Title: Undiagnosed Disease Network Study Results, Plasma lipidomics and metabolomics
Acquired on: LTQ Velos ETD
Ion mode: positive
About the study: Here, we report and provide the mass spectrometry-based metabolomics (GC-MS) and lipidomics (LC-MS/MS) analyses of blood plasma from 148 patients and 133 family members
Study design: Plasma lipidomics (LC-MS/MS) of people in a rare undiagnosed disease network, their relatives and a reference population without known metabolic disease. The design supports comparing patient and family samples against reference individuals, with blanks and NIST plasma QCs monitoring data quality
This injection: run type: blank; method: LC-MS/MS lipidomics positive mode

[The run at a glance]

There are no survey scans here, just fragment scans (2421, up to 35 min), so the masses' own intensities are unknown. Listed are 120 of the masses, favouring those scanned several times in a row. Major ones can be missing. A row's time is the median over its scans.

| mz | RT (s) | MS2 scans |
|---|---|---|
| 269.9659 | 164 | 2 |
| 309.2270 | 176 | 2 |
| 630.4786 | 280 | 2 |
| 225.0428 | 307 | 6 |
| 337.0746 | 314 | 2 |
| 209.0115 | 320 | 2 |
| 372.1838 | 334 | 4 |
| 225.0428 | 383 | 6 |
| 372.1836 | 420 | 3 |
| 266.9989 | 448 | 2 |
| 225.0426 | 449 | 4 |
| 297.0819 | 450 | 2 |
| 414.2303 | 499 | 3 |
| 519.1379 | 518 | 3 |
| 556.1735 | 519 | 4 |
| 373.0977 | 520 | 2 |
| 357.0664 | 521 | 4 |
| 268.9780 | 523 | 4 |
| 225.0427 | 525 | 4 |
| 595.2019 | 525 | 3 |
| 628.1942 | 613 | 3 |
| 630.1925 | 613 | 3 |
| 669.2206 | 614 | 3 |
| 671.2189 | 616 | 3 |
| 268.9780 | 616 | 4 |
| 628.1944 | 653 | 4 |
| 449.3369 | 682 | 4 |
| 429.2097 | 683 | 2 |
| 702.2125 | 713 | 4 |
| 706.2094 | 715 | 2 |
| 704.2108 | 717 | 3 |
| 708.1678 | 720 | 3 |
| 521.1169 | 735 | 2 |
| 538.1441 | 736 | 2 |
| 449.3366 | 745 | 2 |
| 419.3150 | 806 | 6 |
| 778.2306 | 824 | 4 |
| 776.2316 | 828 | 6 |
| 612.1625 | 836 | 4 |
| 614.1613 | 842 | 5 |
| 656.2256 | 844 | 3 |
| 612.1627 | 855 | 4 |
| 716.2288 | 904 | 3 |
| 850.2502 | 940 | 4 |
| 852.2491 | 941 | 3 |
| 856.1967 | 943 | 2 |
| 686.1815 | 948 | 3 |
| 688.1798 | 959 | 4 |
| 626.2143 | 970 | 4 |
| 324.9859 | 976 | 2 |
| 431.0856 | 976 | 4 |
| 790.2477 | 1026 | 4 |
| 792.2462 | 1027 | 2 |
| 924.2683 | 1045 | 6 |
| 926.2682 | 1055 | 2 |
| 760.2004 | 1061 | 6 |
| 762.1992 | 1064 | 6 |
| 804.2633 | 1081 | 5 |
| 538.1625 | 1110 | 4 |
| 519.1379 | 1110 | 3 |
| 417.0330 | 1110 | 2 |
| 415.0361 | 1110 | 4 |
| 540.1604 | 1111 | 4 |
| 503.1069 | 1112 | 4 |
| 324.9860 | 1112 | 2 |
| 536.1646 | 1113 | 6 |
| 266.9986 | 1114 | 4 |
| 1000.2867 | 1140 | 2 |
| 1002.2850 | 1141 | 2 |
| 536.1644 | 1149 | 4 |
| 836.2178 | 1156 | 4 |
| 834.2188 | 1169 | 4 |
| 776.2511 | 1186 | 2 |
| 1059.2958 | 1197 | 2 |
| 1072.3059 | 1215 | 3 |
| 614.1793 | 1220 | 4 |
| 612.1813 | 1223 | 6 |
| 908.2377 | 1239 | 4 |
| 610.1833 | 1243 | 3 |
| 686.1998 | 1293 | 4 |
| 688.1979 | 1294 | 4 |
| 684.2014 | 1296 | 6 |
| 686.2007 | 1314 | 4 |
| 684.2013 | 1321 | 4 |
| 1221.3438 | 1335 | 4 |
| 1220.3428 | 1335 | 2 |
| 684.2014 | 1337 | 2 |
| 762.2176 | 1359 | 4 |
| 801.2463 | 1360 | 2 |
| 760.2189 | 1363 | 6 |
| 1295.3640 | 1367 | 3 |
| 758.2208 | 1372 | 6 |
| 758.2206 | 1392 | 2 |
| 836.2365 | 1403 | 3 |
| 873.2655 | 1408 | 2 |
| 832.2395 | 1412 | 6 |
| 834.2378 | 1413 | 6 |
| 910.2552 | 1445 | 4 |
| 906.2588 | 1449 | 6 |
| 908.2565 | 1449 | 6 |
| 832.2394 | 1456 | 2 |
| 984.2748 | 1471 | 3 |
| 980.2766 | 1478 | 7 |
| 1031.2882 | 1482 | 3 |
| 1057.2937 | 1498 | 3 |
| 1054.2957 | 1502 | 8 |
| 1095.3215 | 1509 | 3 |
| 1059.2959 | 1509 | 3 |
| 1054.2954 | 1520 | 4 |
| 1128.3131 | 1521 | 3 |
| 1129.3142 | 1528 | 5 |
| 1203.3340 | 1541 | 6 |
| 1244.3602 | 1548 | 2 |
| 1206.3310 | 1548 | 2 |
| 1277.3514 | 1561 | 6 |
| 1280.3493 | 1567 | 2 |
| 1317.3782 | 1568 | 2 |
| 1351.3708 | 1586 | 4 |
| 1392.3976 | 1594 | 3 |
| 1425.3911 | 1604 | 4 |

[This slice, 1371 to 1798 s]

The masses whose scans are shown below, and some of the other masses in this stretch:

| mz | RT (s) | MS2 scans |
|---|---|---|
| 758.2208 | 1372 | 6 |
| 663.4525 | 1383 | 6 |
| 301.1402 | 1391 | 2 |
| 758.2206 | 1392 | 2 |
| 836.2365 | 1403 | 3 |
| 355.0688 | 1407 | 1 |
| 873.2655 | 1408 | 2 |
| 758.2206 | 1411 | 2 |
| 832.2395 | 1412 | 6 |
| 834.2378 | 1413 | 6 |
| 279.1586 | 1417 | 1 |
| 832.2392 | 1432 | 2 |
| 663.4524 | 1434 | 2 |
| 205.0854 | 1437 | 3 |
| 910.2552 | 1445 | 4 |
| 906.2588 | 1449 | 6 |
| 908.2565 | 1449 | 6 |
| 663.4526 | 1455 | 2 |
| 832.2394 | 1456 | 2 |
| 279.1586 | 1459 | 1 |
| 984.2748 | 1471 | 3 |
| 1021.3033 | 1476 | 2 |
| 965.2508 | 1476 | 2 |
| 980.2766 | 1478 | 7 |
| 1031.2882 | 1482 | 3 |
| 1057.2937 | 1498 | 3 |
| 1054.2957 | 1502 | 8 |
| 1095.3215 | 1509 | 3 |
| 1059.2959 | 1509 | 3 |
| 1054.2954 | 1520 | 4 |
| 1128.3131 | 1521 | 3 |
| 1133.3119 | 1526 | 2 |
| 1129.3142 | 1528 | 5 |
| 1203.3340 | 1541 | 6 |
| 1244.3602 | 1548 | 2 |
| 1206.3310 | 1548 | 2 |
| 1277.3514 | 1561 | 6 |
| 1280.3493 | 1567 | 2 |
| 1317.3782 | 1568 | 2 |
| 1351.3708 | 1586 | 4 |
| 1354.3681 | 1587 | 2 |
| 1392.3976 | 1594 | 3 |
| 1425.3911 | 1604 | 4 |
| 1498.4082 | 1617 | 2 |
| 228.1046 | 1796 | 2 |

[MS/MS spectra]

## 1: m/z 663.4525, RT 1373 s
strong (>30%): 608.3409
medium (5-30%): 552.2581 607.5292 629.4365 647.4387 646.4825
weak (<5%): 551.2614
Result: Ion formula C42H64O4P+; adduct and structure open. This scan alone may not settle the call. Much of the strong signal is not assigned to this ion.

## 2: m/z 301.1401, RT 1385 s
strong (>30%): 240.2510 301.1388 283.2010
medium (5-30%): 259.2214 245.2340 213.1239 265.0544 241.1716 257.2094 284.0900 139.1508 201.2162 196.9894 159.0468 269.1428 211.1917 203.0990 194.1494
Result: Ion formula C16H22NaO4+; adduct and structure open. This ion alone may not settle the call.

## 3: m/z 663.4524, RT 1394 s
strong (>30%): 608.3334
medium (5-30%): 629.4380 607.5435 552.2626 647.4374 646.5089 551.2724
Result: Ion formula C42H64O4P+; adduct and structure open. This scan alone may not settle the call. Much of the strong signal is not assigned to this ion.

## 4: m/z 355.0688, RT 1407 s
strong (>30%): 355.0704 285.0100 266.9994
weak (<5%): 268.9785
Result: Reads as siloxane background ion.

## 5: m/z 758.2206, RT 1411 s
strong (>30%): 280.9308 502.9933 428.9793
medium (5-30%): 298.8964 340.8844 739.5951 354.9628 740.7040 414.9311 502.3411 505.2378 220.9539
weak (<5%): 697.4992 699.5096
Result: Reads as siloxane background ion. This scan alone may not settle the call.

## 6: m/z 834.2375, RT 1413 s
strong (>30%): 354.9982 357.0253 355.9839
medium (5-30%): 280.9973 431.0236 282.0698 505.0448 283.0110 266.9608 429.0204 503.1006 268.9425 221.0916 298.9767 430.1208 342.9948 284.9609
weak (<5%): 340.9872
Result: Reads as siloxane background ion. This scan alone may not settle the call.

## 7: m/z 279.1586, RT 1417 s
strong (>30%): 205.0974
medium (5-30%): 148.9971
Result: Ion formula C16H23O4+; adduct and structure open. This scan alone may not settle the call. Much of the strong signal is not assigned to this ion.

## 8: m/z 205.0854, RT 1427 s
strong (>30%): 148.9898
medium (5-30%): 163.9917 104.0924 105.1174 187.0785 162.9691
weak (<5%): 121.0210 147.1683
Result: Best ion formula, uncertain: C12H13O3+. This scan alone may not settle the call. Much of the strong signal is not assigned to this ion.

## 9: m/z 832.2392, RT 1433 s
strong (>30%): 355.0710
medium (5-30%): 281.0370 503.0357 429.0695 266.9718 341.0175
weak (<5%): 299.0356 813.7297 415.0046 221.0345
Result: Reads as siloxane background ion. This scan alone may not settle the call.

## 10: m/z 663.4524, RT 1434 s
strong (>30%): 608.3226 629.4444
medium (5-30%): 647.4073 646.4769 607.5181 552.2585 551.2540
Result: Ion formula C42H64O4P+; adduct and structure open. This scan alone may not settle the call. Much of the strong signal is not assigned to this ion.

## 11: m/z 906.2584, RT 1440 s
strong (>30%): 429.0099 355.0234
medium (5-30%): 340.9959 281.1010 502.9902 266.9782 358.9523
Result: Reads as siloxane background ion. This scan alone may not settle the call.

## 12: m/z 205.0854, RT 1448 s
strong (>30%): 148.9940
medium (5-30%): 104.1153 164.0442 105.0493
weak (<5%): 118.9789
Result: Best ion formula, uncertain: C12H13O3+. This scan alone may not settle the call. Much of the strong signal is not assigned to this ion.

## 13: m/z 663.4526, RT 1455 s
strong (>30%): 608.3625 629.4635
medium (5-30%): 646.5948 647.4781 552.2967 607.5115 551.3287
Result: Ion formula C42H64O4P+; adduct and structure open. This scan alone may not settle the call. Much of the strong signal is not assigned to this ion.

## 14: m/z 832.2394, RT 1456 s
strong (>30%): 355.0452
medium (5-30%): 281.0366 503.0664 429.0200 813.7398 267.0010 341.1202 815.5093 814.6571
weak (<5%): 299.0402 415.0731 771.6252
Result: Reads as siloxane background ion. This scan alone may not settle the call.

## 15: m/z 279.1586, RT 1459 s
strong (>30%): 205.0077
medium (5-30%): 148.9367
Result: Ion formula C16H23O4+; adduct and structure open. This scan alone may not settle the call. Much of the strong signal is not assigned to this ion.

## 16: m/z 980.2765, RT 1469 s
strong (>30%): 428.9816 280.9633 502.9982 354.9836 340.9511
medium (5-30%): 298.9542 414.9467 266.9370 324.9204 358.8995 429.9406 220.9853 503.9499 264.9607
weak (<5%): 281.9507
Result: C45H51NNaO22+; most likely C45H51NO22 as [M+Na]+. No structure assigned. This scan alone may not settle the call.

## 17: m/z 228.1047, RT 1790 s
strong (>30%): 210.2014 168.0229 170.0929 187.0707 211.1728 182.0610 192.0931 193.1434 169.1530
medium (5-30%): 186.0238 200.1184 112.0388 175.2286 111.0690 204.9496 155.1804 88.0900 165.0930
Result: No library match. Formula: undetermined. By mass alone: 112.0388 C5H6NO2+.

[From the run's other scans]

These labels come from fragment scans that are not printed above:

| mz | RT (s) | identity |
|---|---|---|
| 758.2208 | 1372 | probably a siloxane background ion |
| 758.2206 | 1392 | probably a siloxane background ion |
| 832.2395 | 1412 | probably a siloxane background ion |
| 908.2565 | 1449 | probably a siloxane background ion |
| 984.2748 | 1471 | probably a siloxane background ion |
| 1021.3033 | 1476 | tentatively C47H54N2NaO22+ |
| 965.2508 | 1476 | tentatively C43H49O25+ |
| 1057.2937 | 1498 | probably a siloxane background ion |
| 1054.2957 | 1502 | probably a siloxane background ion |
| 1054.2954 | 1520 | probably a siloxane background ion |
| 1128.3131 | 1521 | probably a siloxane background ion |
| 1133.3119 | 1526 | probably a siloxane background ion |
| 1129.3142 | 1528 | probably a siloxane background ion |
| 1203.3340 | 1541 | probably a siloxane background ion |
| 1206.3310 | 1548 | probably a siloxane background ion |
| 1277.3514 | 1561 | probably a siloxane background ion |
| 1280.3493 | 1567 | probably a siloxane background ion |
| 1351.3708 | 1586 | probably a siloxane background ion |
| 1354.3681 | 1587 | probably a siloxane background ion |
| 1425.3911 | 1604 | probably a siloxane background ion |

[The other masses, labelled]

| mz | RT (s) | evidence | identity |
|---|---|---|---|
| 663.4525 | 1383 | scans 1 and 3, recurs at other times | probably C42H64O4P+ (the spectrum may be mixed) (perhaps background, or a peak's tail) |
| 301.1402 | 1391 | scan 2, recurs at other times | probably C16H22NaO4+ (perhaps background, or a peak's tail) |
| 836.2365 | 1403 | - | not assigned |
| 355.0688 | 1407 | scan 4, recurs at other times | probably a siloxane background ion (perhaps background, or a peak's tail) |
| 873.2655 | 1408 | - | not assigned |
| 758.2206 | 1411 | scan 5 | probably a siloxane background ion |
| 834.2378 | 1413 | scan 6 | probably a siloxane background ion |
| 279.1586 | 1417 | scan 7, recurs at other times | probably C16H23O4+ (the spectrum may be mixed) (perhaps background, or a peak's tail) |
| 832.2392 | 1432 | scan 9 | probably a siloxane background ion |
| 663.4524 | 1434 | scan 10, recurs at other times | probably C42H64O4P+ (the spectrum may be mixed) (perhaps background, or a peak's tail) |
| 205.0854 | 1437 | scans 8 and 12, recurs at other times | tentatively C12H13O3+ (the spectrum may be mixed) (perhaps background, or a peak's tail) |
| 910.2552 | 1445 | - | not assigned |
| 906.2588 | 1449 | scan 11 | probably a siloxane background ion |
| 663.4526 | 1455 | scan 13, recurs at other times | probably C42H64O4P+ (the spectrum may be mixed) (perhaps background, or a peak's tail) |
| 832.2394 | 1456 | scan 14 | probably a siloxane background ion |
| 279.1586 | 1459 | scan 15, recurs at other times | probably C16H23O4+ (the spectrum may be mixed) (perhaps background, or a peak's tail) |
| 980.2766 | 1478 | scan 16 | probably C45H51NO22 [M+Na]+ |
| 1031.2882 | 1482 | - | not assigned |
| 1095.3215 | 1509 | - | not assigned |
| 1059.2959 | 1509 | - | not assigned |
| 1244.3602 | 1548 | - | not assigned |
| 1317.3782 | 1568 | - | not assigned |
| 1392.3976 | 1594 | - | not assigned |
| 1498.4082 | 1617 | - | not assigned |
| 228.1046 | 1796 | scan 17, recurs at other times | not assigned (perhaps background, or a peak's tail) |